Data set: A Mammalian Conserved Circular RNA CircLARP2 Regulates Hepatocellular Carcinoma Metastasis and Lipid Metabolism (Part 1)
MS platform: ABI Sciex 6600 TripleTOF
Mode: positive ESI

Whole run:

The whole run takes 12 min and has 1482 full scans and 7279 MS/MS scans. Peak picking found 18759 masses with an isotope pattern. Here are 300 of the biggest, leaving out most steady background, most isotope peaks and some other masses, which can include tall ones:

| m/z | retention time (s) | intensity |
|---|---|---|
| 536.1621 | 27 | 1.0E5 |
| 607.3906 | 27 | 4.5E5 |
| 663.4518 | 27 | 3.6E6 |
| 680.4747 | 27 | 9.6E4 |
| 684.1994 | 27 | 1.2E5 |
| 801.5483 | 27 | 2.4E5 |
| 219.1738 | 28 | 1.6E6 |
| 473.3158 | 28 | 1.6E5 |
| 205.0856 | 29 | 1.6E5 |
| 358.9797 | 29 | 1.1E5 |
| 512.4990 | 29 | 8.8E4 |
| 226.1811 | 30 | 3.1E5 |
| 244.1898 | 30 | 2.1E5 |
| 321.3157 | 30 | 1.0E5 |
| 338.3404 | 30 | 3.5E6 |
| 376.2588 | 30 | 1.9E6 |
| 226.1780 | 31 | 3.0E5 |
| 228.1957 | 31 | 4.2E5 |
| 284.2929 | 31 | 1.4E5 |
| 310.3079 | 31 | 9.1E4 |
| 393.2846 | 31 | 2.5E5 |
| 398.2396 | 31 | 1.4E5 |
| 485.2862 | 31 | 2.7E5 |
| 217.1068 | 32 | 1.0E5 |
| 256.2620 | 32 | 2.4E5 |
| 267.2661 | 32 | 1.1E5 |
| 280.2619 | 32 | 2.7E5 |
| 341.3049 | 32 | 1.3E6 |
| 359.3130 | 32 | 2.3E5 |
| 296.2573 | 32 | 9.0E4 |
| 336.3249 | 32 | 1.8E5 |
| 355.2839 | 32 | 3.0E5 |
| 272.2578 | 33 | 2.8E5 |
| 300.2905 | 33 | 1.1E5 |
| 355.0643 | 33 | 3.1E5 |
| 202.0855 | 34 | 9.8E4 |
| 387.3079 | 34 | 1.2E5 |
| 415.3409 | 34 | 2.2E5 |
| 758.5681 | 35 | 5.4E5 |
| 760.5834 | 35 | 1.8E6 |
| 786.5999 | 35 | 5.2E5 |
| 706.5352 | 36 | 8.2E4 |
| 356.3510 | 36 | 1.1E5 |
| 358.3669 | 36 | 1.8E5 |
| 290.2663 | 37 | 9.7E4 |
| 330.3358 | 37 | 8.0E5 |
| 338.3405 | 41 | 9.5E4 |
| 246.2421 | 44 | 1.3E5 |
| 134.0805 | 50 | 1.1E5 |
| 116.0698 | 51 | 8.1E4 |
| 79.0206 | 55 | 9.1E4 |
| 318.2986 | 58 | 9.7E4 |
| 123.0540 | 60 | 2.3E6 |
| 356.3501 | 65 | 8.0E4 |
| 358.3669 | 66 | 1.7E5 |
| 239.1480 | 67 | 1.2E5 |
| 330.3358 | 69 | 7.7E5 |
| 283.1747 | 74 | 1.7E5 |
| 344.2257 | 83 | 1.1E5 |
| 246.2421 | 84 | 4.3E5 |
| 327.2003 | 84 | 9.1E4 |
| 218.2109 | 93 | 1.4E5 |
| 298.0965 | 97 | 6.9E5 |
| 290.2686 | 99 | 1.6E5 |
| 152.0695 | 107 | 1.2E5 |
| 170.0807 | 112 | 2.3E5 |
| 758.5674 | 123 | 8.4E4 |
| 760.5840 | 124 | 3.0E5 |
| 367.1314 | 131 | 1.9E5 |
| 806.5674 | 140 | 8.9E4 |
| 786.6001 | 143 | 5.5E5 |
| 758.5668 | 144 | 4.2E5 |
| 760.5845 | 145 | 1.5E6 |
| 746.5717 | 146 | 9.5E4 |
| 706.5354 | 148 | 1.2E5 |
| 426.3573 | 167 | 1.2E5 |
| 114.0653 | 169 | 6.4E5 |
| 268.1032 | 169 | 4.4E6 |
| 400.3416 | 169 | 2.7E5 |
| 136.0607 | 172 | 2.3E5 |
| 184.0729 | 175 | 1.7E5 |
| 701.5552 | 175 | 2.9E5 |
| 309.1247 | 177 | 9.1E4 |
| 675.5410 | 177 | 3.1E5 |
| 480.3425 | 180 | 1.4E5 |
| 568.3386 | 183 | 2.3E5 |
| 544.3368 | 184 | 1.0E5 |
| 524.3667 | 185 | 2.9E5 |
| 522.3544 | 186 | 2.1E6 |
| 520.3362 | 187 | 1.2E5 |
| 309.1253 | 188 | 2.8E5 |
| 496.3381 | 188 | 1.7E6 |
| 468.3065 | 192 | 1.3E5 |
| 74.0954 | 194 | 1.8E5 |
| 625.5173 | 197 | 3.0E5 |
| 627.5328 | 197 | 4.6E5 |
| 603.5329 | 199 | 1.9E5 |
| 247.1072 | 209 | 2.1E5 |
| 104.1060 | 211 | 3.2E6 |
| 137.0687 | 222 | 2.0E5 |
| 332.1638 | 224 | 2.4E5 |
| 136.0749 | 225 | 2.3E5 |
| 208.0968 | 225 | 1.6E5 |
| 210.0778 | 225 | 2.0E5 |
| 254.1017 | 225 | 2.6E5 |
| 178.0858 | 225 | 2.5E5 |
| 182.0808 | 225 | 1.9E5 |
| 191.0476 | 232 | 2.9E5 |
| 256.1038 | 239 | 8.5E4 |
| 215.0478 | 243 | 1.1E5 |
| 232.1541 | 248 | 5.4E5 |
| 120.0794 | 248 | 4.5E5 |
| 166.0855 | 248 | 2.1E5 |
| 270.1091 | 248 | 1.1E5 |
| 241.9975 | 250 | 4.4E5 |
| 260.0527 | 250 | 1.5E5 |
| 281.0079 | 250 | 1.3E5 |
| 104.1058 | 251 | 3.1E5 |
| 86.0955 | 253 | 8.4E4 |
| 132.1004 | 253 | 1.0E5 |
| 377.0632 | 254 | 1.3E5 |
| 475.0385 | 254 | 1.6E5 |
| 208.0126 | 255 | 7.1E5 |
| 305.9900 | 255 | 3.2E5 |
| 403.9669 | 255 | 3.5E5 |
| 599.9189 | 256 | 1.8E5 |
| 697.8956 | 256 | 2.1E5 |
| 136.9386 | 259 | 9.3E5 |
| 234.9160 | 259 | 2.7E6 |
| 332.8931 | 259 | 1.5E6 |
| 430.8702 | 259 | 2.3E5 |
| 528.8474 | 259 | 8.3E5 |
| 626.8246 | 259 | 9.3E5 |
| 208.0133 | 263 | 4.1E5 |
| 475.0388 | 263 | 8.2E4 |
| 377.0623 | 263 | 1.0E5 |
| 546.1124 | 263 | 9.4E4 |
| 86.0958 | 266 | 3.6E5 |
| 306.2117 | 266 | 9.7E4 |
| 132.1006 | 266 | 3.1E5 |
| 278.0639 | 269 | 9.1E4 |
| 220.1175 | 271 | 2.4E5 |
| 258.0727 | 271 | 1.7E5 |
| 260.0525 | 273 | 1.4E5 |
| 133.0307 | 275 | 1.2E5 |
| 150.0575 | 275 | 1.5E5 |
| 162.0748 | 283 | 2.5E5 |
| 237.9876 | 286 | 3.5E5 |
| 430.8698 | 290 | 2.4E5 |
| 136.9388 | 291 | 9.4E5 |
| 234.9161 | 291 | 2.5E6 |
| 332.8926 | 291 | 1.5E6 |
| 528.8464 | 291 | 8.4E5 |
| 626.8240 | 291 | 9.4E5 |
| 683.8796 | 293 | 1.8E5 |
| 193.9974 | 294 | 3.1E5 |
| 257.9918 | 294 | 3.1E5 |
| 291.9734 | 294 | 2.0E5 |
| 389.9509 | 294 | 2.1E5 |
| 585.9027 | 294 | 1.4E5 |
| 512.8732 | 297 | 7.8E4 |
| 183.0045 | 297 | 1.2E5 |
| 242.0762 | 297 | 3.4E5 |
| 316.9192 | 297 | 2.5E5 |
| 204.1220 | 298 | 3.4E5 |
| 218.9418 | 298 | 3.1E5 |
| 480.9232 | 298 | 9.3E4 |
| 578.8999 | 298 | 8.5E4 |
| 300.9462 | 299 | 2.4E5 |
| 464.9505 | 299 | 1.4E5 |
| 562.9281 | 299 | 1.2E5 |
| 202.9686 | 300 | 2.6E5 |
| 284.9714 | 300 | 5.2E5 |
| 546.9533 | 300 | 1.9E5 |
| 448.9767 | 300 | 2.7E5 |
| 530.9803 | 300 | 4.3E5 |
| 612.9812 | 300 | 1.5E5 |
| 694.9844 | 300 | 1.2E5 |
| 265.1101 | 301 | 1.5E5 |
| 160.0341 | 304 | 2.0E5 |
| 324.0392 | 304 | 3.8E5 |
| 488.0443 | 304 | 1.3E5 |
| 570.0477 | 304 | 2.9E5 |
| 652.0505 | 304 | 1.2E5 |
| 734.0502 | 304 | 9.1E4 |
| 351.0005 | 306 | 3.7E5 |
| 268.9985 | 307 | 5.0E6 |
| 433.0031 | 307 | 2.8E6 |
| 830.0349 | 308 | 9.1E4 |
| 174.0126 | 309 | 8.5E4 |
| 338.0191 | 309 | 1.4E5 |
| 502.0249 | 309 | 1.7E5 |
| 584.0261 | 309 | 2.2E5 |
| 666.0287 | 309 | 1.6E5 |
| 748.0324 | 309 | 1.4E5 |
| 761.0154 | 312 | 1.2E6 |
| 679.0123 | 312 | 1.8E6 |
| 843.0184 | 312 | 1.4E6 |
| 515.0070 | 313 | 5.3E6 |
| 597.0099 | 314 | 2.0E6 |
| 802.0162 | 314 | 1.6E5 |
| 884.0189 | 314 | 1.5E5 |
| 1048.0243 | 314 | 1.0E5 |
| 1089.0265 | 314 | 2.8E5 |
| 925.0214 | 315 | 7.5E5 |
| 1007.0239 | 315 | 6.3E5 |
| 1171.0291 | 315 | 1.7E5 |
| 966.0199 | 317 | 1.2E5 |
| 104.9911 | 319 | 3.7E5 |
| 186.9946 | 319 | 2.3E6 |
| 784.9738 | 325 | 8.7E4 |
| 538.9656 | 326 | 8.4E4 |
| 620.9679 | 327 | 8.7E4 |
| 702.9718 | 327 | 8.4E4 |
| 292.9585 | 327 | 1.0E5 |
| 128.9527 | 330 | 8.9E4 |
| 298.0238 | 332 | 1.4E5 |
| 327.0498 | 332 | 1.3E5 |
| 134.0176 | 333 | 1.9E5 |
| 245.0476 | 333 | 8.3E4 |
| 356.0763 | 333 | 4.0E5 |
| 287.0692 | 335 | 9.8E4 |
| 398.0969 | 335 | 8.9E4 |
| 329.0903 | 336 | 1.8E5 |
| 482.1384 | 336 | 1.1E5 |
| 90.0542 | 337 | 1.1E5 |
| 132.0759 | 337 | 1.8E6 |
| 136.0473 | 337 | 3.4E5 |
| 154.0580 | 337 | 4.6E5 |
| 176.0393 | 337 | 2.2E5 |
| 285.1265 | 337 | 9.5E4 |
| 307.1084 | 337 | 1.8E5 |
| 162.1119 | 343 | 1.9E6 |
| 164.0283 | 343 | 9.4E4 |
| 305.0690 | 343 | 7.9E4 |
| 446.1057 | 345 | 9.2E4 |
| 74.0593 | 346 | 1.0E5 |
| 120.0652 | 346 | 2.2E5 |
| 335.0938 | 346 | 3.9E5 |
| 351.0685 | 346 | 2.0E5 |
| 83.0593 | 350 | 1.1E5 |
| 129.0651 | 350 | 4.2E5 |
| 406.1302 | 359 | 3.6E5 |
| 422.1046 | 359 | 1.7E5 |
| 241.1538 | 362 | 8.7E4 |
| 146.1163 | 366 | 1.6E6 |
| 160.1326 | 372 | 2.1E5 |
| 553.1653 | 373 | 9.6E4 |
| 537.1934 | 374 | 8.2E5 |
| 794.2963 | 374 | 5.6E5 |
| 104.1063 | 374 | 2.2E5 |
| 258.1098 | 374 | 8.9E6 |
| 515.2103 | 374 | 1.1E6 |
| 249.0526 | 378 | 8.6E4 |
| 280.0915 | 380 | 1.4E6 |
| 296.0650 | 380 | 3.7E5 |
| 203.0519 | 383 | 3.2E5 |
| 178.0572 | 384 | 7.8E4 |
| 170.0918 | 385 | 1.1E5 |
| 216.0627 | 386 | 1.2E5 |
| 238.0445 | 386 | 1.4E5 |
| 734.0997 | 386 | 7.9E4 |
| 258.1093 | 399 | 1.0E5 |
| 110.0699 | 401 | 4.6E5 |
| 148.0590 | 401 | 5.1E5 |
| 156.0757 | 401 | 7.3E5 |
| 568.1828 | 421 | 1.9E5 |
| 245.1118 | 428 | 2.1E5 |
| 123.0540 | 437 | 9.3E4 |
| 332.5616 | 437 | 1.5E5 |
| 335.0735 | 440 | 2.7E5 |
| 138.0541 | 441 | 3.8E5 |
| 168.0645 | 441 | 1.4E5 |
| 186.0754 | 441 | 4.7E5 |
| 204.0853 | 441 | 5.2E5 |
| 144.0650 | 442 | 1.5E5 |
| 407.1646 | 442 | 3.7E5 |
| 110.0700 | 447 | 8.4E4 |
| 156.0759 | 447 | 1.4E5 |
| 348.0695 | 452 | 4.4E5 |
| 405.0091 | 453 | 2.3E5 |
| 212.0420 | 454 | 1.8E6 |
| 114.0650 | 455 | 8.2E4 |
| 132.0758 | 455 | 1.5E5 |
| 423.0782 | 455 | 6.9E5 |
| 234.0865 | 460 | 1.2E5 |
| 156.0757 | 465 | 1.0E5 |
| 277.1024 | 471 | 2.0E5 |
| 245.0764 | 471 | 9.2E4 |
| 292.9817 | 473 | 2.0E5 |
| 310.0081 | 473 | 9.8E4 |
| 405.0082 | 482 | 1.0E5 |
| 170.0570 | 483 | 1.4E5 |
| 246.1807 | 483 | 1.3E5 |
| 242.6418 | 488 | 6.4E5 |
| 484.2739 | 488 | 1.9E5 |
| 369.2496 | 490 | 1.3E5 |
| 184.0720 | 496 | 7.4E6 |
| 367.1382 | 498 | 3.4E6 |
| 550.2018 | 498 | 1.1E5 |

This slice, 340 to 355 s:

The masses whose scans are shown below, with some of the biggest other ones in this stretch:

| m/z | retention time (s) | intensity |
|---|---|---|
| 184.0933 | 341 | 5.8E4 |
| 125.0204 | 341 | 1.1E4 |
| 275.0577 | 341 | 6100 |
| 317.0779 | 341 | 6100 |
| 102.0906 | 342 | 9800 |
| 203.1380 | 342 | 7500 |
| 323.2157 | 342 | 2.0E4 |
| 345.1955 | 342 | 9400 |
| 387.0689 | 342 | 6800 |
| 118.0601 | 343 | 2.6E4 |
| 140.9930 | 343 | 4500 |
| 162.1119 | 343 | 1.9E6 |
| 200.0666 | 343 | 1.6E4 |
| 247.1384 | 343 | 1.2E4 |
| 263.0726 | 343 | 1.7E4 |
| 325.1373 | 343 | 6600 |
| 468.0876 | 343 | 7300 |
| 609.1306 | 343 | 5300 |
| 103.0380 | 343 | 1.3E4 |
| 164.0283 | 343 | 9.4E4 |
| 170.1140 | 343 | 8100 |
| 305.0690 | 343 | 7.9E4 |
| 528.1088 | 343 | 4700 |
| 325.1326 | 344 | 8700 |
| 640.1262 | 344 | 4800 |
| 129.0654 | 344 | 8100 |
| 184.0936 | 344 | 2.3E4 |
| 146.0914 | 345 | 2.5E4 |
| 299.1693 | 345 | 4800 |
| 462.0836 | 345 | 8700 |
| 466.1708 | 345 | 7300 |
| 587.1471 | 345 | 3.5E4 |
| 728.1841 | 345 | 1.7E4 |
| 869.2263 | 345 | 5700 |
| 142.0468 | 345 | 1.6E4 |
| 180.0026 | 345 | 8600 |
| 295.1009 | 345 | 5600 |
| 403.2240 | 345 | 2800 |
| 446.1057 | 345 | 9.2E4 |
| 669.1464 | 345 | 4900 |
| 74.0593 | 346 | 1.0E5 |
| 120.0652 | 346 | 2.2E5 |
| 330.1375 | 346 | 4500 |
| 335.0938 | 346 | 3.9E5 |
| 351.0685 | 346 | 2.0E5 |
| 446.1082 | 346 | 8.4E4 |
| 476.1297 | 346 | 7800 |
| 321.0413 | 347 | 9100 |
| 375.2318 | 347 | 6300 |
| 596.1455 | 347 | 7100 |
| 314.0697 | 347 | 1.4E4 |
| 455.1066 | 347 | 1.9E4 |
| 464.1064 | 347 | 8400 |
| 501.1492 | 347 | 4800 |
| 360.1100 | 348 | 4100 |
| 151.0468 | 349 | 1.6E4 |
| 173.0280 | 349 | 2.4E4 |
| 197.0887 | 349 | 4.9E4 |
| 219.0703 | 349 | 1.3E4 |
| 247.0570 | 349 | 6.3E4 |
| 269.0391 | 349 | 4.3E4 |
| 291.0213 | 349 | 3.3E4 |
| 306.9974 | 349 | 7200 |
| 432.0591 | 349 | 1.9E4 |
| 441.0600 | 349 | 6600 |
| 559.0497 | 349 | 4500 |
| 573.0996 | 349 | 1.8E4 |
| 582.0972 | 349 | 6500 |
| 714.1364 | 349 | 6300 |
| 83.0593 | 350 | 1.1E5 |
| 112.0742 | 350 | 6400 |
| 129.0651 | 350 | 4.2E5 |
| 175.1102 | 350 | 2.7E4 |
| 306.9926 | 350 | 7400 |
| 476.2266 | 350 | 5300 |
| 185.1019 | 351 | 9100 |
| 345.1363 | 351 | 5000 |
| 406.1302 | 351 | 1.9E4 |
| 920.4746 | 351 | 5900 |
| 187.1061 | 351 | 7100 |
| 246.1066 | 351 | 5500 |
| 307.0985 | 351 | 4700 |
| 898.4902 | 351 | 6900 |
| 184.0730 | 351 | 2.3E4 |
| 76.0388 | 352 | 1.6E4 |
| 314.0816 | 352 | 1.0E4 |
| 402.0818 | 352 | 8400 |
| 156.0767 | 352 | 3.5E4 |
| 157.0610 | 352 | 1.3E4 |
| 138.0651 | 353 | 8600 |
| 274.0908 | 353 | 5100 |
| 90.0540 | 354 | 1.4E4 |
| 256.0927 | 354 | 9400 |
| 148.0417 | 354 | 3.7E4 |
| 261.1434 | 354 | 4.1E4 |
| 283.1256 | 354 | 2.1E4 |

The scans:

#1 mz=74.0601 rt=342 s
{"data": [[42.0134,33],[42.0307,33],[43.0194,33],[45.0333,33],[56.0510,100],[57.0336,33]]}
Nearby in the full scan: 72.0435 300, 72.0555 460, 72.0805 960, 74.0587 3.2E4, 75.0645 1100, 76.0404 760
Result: The ion is C3H8NO+.

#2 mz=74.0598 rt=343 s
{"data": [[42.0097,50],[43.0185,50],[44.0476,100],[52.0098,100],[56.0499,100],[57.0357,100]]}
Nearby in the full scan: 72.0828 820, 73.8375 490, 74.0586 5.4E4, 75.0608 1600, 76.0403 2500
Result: Ion C3H8NO+, likely [M+H]+ of C3H7NO; structure open.

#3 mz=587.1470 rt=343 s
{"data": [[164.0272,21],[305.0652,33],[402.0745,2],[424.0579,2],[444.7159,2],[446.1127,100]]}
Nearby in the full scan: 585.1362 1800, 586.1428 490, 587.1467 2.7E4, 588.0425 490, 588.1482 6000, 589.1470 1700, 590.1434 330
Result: Candidate ion formulas, none certain: C20H32N2O16P+, score 0.11.

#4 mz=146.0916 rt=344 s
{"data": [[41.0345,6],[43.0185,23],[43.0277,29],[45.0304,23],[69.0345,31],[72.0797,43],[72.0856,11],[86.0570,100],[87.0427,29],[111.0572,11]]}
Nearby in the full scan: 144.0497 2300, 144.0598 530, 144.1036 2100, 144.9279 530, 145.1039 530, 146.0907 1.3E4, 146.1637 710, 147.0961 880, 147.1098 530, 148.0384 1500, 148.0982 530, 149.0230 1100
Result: Ion C5H12N3O2+, likely [M+H]+ of C5H11N3O2; structure open.
Assigned peaks:
  43.0185: C2H3O+
  69.0345: C4H5O+ loss of CH7N3O
  72.0797: C4H10N+ loss of CH2N2O2
Structure candidates for C5H11N3O2 [M+H]+, most likely first:
  4-guanidinobutanoic acid, NC(N)=NCCCC(=O)O: 0.32
  4-(hydrazinylmethylideneamino)butanoic acid, NN=CNCCCC(=O)O: 0.06
  something else: 0.62

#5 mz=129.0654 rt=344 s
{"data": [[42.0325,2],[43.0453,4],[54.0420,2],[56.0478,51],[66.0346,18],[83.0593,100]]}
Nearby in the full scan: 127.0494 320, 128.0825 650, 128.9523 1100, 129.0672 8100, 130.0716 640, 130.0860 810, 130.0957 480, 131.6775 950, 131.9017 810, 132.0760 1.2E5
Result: Tentatively 2-Amino-4-cyanobutanoic acid, N#CCCC(N)C(=O)O (C5H8N2O2, [M+H]+). Likely class: Carboxylic acids and derivatives.
Assigned peaks:
  66.0346: C4H4N+ loss of CH5NO2
  83.0593: C4H7N2+ loss of CH2O2
Structure candidates for C5H8N2O2 [M+H]+, most likely first:
  2-Amino-4-cyanobutanoic acid, N#CCCC(N)C(=O)O: 0.68
  1,2,3,4-tetrahydropyridazine-3-carboxylic acid, O=C(O)C1CC=CNN1: 0.07
  1,2,3,6-tetrahydropyrazine-2-carboxylic acid, O=C(O)C1CN=CCN1: 0.07
  something else: 0.18

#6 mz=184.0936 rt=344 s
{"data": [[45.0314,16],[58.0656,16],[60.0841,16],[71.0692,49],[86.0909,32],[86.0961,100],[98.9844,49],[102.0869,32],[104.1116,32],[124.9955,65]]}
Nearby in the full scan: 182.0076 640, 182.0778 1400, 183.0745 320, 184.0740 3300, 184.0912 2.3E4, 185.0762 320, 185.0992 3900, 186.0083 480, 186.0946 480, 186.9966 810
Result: The ion is C7H15NNaO3+. Another ion of the same compound would help confirm this. Much of the strong signal is not assigned to this ion.

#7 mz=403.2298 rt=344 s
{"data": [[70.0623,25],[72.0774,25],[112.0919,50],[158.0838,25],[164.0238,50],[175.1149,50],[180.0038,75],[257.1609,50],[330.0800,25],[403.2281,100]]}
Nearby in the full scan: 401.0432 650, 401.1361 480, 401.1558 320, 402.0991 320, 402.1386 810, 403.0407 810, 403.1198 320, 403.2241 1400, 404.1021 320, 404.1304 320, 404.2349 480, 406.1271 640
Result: Ion formula probably C16H31N6O6+. This spectrum alone may not be enough to confirm it.
Assigned peaks:
  257.1609: C11H21N4O3+
  403.2281: C16H31N6O6+ (precursor)

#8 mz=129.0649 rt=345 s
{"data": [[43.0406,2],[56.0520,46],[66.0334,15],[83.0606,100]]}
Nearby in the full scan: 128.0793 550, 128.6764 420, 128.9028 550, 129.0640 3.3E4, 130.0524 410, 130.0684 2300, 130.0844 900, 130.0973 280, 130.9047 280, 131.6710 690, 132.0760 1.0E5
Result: Tentatively 2-Amino-4-cyanobutanoic acid, N#CCCC(N)C(=O)O (C5H8N2O2, [M+H]+). Likely class: Carboxylic acids and derivatives.
Assigned peaks:
  66.0334: C4H4N+ loss of CH5NO2
  83.0606: C4H7N2+ loss of CH2O2
Structure candidates for C5H8N2O2 [M+H]+, most likely first:
  2-Amino-4-cyanobutanoic acid, N#CCCC(N)C(=O)O: 0.68
  1,2,3,4-tetrahydropyridazine-3-carboxylic acid, O=C(O)C1CC=CNN1: 0.07
  1,2,3,6-tetrahydropyrazine-2-carboxylic acid, O=C(O)C1CN=CCN1: 0.07
  something else: 0.18

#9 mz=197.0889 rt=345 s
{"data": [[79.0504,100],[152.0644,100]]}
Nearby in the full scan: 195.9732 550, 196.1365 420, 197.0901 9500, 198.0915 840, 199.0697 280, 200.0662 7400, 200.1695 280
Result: Ion formula probably C7H14N2NaO3+. Another ion of the same compound would help confirm this.

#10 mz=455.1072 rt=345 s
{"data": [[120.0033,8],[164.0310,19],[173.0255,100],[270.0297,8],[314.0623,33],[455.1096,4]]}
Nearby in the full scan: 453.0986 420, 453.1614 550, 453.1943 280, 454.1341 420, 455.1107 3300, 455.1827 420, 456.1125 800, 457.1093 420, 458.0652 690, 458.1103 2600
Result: Candidate ion formulas, none certain: C14H23N4O11S+, score 0.12.

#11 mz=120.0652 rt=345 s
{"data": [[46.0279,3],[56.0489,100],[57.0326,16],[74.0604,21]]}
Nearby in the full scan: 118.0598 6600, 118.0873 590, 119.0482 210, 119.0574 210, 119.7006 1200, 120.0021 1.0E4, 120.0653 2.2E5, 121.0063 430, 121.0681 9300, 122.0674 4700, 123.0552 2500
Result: Ion C4H10NO3+, likely [M+H]+ of C4H9NO3; structure open. Likely class: Carboxylic acids and derivatives.
Assigned peaks:
  56.0489: C3H6N+ loss of CH2O2 + H2O
  57.0326: C3H5O+ loss of CH5NO2
  74.0604: C3H8NO+ loss of CH2O2
Structure candidates for C4H9NO3 [M+H]+, most likely first:
  threonine, CC(O)C(N)C(=O)O: 0.49
  N-(1,1-dihydroxypropan-2-yl)formamide, CC(NC=O)C(O)O: 0.04
  N-(1,2-dihydroxypropyl)formamide, CC(O)C(O)NC=O: 0.03
  something else: 0.44

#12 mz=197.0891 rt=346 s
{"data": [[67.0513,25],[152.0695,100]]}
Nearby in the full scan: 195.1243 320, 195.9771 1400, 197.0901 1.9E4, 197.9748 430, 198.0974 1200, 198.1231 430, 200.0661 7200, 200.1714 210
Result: Ion formula probably C7H14N2NaO3+. Another ion of the same compound would help confirm this.
Assigned peaks:
  152.0695: C6H11NNaO2+ loss of CH3NO

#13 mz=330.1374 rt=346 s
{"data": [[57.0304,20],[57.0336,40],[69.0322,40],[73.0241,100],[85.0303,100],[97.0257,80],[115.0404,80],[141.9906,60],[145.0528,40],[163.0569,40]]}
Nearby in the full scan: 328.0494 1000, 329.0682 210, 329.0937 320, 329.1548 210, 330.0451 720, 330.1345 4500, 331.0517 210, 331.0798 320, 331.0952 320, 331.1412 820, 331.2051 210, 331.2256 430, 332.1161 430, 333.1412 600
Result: Ion formula probably C11H24NO10+. Much of the strong signal is not assigned to this ion.

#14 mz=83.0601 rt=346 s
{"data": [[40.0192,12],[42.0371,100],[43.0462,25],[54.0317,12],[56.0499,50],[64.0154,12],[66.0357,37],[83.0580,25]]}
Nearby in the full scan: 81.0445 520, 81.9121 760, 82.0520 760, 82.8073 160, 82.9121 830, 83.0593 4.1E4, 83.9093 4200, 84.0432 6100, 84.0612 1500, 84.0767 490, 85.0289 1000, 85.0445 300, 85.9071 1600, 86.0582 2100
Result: Comes out with scan 8, which has this ion among its fragments, so it may be a piece formed before the scan. Without that clue: The ion is C4H7N2+. Possibly formed in the source. Much of the strong signal is not assigned to this ion.

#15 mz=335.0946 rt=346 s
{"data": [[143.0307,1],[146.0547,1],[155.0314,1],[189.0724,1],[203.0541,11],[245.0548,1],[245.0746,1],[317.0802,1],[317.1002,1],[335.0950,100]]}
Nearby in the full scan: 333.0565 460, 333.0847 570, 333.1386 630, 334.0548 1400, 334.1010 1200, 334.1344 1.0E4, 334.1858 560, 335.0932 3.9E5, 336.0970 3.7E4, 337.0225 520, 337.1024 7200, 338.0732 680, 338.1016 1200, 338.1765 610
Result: Comes out with scan 13, and together they fit one molecule, C11H20O10, as [M+NH4]+ there and [M+Na]+ here. So this ion is probably C11H20NaO10+.
Assigned peaks:
  143.0307: C4H8NaO4+
  155.0314: C5H8NaO4+
  189.0724: C6H14NaO5+
  335.0950: C11H20NaO10+ (precursor)

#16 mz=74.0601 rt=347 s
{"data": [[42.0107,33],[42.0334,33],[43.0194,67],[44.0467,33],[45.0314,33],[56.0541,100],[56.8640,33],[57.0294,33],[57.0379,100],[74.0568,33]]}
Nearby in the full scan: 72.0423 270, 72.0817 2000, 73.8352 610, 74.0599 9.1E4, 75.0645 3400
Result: Elutes with scan 11, which has this ion among its fragments, so it may be a piece broken off in the ion source. Going by this scan only: Ion C3H8NO+, likely [M+H]+ of C3H7NO; structure open. Much of the strong signal is not assigned to this ion.

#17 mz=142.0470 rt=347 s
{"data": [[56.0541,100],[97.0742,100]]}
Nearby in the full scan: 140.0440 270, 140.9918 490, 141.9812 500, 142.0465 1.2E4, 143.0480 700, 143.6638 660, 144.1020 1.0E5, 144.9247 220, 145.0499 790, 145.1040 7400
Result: Elutes with scan 11, and together they fit one molecule, C4H9NO3, as [M+H]+ there and [M+Na]+ here. That would make the ion C4H9NNaO3+.

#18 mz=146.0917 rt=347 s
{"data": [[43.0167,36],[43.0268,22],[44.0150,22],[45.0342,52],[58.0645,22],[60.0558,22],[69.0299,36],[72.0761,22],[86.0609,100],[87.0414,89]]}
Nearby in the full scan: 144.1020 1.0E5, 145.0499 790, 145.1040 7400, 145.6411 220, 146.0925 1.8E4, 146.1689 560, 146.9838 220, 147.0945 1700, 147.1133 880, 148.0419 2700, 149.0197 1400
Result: Ion C5H12N3O2+, likely [M+H]+ of C5H11N3O2; structure open. A better scan would help confirm this.
Assigned peaks:
  45.0342: C2H5O+
  58.0645: C3H8N+ loss of C2H4N2O2
  86.0609: C4H8NO+ loss of CH4N2O
Structure candidates for C5H11N3O2 [M+H]+, most likely first:
  4-guanidinobutanoic acid, NC(N)=NCCCC(=O)O: 0.31
  4-(hydrazinylmethylideneamino)butanoic acid, NN=CNCCCC(=O)O: 0.05
  something else: 0.64

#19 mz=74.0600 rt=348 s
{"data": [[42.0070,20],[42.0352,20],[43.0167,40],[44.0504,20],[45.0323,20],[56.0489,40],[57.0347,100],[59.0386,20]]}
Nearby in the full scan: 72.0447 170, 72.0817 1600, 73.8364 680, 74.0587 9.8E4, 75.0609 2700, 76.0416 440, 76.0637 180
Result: Comes out with scan 11, whose fragments include this mass, so it may be a piece broken off in the ion source. Going by this scan only: Ion C3H8NO+, likely [M+H]+ of C3H7NO; structure open.
Assigned peaks:
  42.0352: C2H4N+ loss of CH4O
  43.0167: C2H3O+ loss of CH5N
  44.0504: C2H6N+ loss of CH2O
  45.0323: C2H5O+ loss of CH3N
  56.0489: C3H6N+ loss of H2O
  57.0347: C3H5O+ loss of NH3
Structure candidates for C3H7NO [M+H]+, most likely first:
  Propanamide, CCC(N)=O: 0.05
  Dimethylformamide, CN(C)C=O: 0.05
  N-Methylacetamide, CNC(C)=O: 0.05
  Aminoacetone, CC(=O)CN: 0.05
  something else: 0.80

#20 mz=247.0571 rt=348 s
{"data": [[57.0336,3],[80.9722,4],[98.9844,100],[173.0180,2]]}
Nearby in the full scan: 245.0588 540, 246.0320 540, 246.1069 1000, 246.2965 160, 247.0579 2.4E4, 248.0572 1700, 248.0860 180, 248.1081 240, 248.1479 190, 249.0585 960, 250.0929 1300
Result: Likely glycero-3-phospho-(1'-glycerol), O=P(O)(OCC(O)CO)OCC(O)CO (C6H15O8P, [M+H]+).
Assigned peaks:
  98.9844: H4O4P+
Structure candidates for C6H15O8P [M+H]+, most likely first:
  glycero-3-phospho-(1'-glycerol), O=P(O)(OCC(O)CO)OCC(O)CO: 0.71
  O=P(O)(OCC(O)CO)OC(CO)CO: 0.04
  something else: 0.25

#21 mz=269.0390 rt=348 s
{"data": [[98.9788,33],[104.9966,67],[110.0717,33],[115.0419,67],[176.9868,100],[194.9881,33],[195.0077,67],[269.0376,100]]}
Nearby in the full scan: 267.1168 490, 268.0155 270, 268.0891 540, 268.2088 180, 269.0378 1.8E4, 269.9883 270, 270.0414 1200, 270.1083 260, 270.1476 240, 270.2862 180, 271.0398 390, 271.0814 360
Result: Appears at about the same time as scan 20, and together they fit one molecule, C6H15O8P, as [M+H]+ there and [M+Na]+ here. The ion is then C6H15NaO8P+.

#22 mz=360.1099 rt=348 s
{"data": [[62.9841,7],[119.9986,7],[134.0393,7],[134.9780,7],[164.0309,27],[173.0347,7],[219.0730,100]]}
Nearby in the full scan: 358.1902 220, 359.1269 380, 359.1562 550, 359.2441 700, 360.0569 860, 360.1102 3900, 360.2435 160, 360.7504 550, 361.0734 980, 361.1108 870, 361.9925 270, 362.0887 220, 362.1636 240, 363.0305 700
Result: Ion formula probably C14H19N5NaO3S+. Another ion of the same compound would help confirm this.
Assigned peaks:
  62.9841: C2NaO+
  164.0309: C6H7NNaO3+
  219.0730: C9H12N2NaO3+

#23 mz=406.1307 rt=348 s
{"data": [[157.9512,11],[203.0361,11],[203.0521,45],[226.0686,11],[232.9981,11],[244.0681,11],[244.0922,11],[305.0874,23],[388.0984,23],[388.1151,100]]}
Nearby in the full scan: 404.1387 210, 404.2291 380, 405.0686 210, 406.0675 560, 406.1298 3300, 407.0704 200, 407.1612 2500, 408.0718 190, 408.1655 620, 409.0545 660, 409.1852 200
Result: Mass differences fit C6H12O6 to 226.0686, C8H13NO5 to 203.0521.

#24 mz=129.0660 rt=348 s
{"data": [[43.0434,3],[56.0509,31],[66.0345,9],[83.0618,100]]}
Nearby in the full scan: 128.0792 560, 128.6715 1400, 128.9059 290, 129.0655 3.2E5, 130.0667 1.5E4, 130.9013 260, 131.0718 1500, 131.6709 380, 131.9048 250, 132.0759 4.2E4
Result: The ion is C5H9N2O2+. A better scan would help confirm this.

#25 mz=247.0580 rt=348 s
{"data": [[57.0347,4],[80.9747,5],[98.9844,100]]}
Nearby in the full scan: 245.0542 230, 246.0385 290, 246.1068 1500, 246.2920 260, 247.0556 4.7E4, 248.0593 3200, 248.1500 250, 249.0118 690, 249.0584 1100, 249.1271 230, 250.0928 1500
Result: Likely glycero-3-phospho-(1'-glycerol), O=P(O)(OCC(O)CO)OCC(O)CO (C6H15O8P, [M+H]+).
Assigned peaks:
  57.0347: C3H5O+
  80.9747: H2O3P+
  98.9844: H4O4P+
Structure candidates for C6H15O8P [M+H]+, most likely first:
  glycero-3-phospho-(1'-glycerol), O=P(O)(OCC(O)CO)OCC(O)CO: 0.70
  O=P(O)(OCC(O)CO)OC(CO)CO: 0.04
  something else: 0.26

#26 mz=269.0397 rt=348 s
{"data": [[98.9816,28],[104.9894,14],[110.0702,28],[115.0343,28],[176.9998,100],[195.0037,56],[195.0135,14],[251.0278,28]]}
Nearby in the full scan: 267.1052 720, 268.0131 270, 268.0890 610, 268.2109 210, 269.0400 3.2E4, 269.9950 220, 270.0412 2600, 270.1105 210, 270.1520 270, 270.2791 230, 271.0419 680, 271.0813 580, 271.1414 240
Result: Appears at about the same time as scan 20, and together they fit one molecule, C6H15O8P, as [M+H]+ there and [M+Na]+ here. So this ion is probably C6H15NaO8P+.

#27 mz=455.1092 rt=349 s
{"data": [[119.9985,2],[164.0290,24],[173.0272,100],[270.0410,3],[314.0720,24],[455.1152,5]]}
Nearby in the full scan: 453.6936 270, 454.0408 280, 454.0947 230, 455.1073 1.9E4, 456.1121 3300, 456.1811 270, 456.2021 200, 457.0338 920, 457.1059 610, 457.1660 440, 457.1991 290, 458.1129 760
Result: Candidate ion formulas, none certain: C19H23N2O9S+, score 0.09.

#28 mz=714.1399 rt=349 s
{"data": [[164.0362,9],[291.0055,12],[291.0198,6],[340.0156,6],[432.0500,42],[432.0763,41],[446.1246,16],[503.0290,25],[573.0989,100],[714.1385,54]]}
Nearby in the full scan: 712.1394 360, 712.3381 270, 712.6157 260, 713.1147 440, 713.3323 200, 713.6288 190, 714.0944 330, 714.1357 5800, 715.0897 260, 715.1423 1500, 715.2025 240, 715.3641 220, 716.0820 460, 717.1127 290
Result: Candidate ion formulas, none certain: C31H28N3O17+, score 0.12.

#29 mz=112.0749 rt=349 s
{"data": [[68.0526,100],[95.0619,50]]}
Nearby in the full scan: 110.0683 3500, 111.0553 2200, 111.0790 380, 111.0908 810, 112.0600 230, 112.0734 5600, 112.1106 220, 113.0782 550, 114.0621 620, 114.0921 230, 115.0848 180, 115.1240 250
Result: Ion formula probably C6H10NO+. A better scan would help confirm this. Much of the strong signal is not assigned to this ion.

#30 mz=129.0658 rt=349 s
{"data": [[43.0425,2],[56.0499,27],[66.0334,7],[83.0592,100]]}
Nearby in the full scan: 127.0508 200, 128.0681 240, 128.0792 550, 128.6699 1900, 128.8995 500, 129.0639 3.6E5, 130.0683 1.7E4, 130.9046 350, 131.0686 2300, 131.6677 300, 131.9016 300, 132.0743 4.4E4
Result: Tentatively 2-Amino-4-cyanobutanoic acid, N#CCCC(N)C(=O)O (C5H8N2O2, [M+H]+). Likely class: Carboxylic acids and derivatives.
Assigned peaks:
  56.0499: C3H6N+ loss of C2H3NO2
  66.0334: C4H4N+ loss of CH5NO2
  83.0592: C4H7N2+ loss of CH2O2
Structure candidates for C5H8N2O2 [M+H]+, most likely first:
  2-Amino-4-cyanobutanoic acid, N#CCCC(N)C(=O)O: 0.68
  1,2,3,4-tetrahydropyridazine-3-carboxylic acid, O=C(O)C1CC=CNN1: 0.07
  1,2,3,6-tetrahydropyrazine-2-carboxylic acid, O=C(O)C1CN=CCN1: 0.07
  something else: 0.18

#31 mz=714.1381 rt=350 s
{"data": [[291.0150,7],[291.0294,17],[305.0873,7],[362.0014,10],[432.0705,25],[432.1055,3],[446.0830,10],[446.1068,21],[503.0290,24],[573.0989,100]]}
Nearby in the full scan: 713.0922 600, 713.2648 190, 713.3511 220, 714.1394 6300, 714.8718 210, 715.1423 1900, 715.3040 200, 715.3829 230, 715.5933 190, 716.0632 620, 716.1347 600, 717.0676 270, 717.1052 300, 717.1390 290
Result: Candidate ion formulas, none certain: C36H29NO13P+, score 0.21.

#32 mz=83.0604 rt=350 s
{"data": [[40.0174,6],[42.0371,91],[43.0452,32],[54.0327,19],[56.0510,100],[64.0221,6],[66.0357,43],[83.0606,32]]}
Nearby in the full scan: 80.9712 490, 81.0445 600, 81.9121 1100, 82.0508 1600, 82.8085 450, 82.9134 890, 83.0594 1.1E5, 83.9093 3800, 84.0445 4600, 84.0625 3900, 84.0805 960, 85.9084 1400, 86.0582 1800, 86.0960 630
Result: Comes out with scan 8, which has this ion among its fragments, so it may be a piece broken off in the ion source. Without that clue: Ion formula probably C4H7N2+. Possibly formed in the source.

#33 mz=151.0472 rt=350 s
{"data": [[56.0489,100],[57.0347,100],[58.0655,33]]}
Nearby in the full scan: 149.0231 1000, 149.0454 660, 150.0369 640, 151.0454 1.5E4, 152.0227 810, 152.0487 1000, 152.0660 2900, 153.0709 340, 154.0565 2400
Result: Appears at about the same time as scan 8, and together they fit one molecule, C5H8N2O2, as [M+H]+ there and [M+Na]+ here. The ion is then C5H8N2NaO2+.
Assigned peaks:
  56.0489: C3H6N+ loss of C2H2NNaO2
  57.0347: C3H5O+ loss of C2H3N2NaO
  58.0655: C3H8N+ loss of C2NNaO2

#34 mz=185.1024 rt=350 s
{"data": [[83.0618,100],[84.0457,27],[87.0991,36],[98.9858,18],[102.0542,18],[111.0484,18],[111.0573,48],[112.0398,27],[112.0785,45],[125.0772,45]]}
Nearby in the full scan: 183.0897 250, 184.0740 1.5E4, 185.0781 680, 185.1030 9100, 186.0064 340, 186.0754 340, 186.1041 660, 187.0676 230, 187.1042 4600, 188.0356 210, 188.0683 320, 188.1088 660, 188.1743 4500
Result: Small ions: 112.0398 C5H6NO2+, 102.0542 C4H8NO2+.

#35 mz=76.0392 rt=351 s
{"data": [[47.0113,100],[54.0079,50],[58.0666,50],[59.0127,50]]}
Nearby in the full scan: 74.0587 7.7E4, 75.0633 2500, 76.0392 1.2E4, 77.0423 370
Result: Ion formula probably C2H6NO2+. Likely class: Carboxylic acids and derivatives.
Assigned peaks:
  47.0113: CH3O2+ loss of CH3N
  59.0127: C2H3O2+ loss of NH3

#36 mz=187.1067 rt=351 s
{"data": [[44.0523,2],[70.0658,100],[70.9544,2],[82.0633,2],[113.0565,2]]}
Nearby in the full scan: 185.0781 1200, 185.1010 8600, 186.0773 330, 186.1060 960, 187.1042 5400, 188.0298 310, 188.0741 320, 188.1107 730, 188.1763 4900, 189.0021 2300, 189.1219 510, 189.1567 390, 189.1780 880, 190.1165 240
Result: Ion formula probably C8H15N2O3+. Likely class: Carboxylic acids and derivatives.
Assigned peaks:
  70.0658: C4H8N+
Structure candidates for C8H14N2O3 [M+H]+, most likely first:
  Alanyl-proline, CC(N)C(=O)N1CCCC1C(=O)O: 0.26
  Methyl prolylglycinate, COC(=O)CNC(=O)C1CCCN1: 0.04
  something else: 0.70

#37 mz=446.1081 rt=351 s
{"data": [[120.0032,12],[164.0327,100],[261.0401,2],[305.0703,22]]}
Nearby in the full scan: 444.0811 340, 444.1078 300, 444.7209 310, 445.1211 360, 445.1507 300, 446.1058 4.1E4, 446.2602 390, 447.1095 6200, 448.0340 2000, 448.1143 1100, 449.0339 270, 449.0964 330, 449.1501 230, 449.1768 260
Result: Candidate ion formulas, none certain: C18H24NO10S+, score 0.24.

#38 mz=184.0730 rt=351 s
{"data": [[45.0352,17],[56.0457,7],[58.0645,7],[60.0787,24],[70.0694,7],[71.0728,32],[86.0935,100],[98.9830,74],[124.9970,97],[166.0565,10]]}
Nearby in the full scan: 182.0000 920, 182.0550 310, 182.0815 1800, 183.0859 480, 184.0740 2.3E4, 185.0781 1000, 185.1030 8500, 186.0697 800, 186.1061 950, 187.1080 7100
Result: The ion is C5H15NO4P+. A better scan would help confirm this. Much of the strong signal is not assigned to this ion.

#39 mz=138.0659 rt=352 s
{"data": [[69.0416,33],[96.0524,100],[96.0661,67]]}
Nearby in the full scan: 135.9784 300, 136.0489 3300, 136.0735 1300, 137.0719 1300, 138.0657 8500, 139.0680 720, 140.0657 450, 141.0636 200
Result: The ion is C6H8N3O+. Another ion of the same compound would help confirm this. Much of the strong signal is not assigned to this ion.

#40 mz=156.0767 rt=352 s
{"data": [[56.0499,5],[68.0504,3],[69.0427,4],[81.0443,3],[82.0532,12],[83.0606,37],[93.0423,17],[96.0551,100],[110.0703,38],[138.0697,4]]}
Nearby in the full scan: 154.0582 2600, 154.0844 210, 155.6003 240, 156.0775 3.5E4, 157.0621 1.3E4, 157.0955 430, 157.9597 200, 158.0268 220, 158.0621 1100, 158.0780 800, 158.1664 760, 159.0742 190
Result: Ion C6H10N3O2+, likely [M+H]+ of C6H9N3O2; structure open.
Assigned peaks:
  56.0499: C3H6N+
  83.0606: C4H7N2+ loss of C2H3NO2
  96.0551: C4H6N3+ loss of C2H4O2
  110.0703: C5H8N3+ loss of CH2O2

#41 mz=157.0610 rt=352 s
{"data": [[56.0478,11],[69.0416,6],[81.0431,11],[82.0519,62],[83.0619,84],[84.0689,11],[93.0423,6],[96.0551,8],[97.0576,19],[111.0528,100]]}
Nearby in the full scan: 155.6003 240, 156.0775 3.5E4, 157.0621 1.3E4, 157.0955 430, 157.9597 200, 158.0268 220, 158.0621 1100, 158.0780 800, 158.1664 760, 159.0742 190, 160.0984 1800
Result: Ion formula probably C6H9N2O3+. This spectrum alone may not be enough to confirm it.

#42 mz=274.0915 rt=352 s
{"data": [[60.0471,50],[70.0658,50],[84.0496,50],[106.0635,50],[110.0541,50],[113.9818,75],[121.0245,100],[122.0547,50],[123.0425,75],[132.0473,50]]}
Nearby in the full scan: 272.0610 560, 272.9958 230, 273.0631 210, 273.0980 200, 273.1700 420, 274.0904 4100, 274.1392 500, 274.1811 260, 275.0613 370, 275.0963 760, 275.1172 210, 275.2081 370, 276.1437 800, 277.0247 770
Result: Ion formula probably C11H16NO7+. Much of the strong signal is not assigned to this ion.

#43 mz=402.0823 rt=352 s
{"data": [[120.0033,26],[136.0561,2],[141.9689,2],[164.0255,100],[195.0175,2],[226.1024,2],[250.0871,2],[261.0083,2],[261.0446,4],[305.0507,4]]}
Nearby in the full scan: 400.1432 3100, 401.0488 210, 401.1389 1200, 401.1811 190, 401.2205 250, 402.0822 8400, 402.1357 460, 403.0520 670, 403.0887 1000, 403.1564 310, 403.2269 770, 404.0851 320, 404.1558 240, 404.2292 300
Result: Candidate ion formulas, none certain: C11H22N3O9P2+, score 0.26.

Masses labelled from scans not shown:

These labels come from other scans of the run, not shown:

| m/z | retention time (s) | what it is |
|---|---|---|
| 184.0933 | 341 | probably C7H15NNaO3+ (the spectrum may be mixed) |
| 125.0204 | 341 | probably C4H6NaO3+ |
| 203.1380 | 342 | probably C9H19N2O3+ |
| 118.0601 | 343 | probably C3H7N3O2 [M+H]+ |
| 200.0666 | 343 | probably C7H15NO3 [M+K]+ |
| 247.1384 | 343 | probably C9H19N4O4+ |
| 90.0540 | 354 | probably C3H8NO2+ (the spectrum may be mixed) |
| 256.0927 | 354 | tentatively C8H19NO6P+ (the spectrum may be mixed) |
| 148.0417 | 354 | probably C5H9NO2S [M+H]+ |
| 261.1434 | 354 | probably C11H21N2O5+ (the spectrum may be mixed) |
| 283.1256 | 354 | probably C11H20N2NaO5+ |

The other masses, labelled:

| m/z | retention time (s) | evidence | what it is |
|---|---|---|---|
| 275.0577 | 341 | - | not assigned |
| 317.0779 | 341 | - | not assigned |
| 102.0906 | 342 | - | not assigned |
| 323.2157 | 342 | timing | probably [2M+H]+ of the molecule that gives 200.0666 (C7H15NO3) |
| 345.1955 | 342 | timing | probably [2M+Na]+ of the molecule that gives 200.0666 (C7H15NO3) |
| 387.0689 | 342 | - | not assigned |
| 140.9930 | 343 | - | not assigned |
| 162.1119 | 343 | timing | probably [M+H]+ of the molecule that gives 200.0666 (C7H15NO3) |
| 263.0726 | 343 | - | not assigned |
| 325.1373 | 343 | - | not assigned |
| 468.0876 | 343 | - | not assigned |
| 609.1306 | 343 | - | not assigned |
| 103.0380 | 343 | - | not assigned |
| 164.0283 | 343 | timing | probably [M+2Na-H]+ of the molecule that gives 120.0652 (C4H9NO3) |
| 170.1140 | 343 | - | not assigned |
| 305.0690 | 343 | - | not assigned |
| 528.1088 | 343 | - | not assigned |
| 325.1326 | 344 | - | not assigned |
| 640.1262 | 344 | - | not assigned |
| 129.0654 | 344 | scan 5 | tentatively 2-Amino-4-cyanobutanoic acid, C5H8N2O2 [M+H]+ |
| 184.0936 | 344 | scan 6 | probably C7H15NNaO3+ (the spectrum may be mixed) |
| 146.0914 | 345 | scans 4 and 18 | probably C5H11N3O2 [M+H]+ |
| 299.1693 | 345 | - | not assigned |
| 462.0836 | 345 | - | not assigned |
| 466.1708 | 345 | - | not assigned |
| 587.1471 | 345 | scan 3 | not assigned |
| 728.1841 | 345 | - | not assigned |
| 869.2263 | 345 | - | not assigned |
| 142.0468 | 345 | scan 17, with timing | probably [M+Na]+ of the molecule that gives 120.0652 (C4H9NO3) |
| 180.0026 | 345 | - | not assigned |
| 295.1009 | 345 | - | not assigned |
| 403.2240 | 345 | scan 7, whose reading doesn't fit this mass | not assigned |
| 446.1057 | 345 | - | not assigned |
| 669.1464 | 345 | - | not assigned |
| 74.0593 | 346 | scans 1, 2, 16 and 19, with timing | C3H8NO+, probably an in-source fragment of the molecule that gives 120.0652 (C4H9NO3) |
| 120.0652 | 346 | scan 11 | probably C4H9NO3 [M+H]+ |
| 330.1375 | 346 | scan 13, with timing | probably [M+NH4]+ of the molecule that gives 335.0938 (tentatively C11H20O10) |
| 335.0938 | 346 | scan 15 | tentatively C11H20NaO10+, which with 330.1375 and 351.0685 fits [M+Na]+ of C11H20O10 |
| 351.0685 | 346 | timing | probably [M+K]+ of the molecule that gives 335.0938 (tentatively C11H20O10) |
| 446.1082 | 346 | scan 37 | not assigned |
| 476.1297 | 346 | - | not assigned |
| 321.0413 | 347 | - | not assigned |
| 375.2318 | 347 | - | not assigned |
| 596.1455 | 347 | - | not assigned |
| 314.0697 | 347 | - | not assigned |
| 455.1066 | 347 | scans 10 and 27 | not assigned |
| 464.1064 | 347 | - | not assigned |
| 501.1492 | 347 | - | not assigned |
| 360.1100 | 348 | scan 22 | tentatively C14H19N5NaO3S+ |
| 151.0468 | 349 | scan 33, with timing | probably [M+Na]+ of the molecule that gives 129.0651 (tentatively 2-Amino-4-cyanobutanoic acid) |
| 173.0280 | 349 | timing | probably [M+2Na-H]+ of the molecule that gives 129.0651 (tentatively 2-Amino-4-cyanobutanoic acid) |
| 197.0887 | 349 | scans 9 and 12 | tentatively C7H14N2NaO3+ |
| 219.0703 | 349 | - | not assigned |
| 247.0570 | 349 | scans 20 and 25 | likely glycero-3-phospho-(1'-glycerol), C6H15O8P [M+H]+ |
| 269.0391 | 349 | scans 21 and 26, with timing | probably [M+Na]+ of the molecule that gives 247.0570 (likely glycero-3-phospho-(1'-glycerol)) |
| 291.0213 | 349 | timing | probably [M+2Na-H]+ of the molecule that gives 247.0570 (likely glycero-3-phospho-(1'-glycerol)) |
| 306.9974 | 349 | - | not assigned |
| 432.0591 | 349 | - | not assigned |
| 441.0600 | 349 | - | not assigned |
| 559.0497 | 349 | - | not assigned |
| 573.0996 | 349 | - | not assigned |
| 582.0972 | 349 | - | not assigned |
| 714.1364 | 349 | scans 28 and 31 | not assigned |
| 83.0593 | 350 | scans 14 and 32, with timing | C4H7N2+, probably an in-source fragment of the molecule that gives 129.0651 (tentatively 2-Amino-4-cyanobutanoic acid) |
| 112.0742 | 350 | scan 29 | tentatively C6H10NO+ (the spectrum may be mixed) |
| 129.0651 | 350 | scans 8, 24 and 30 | tentatively 2-Amino-4-cyanobutanoic acid, C5H8N2O2 [M+H]+ |
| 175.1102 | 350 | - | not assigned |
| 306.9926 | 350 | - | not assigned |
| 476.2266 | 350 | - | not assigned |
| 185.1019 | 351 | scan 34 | not assigned |
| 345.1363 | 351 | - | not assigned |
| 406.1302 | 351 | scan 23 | not assigned |
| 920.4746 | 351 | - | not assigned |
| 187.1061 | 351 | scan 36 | tentatively C8H15N2O3+ |
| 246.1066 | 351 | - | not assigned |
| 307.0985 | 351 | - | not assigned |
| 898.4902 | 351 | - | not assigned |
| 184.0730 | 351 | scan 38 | probably C5H15NO4P+ (the spectrum may be mixed) |
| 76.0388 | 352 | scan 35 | tentatively C2H6NO2+ |
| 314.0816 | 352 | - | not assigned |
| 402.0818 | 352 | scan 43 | not assigned |
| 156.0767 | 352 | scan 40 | probably C6H9N3O2 [M+H]+ |
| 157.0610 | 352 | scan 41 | tentatively C6H9N2O3+ |
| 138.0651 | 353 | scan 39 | probably C6H8N3O+ (the spectrum may be mixed) |
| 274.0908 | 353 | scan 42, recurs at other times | tentatively C11H16NO7+ (the spectrum may be mixed) (perhaps background, or a peak's tail) |

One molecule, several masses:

- At 343 s, 4 masses probably come from one molecule, C7H15NO3: 200.0666 [M+K]+, 162.1119 [M+H]+, 323.2157 [2M+H]+ and 345.1955 [2M+Na]+.
- At 346 s, 4 masses probably come from one molecule, C4H9NO3: 120.0652 [M+H]+, 142.0468 [M+Na]+, 164.0283 [M+2Na-H]+ and 74.0593 fragment.
- At 346 s, 3 masses probably come from one molecule, C11H20O10: 335.0938 [M+Na]+, 330.1375 [M+NH4]+ and 351.0685 [M+K]+.
- At 349 s, 3 masses probably come from one molecule, likely glycero-3-phospho-(1'-glycerol) (C6H15O8P): 247.0570 [M+H]+, 269.0391 [M+Na]+ and 291.0213 [M+2Na-H]+.
- At 350 s, 4 masses probably come from one molecule, tentatively 2-Amino-4-cyanobutanoic acid (C5H8N2O2): 129.0651 [M+H]+, 151.0468 [M+Na]+, 173.0280 [M+2Na-H]+ and 83.0593 fragment.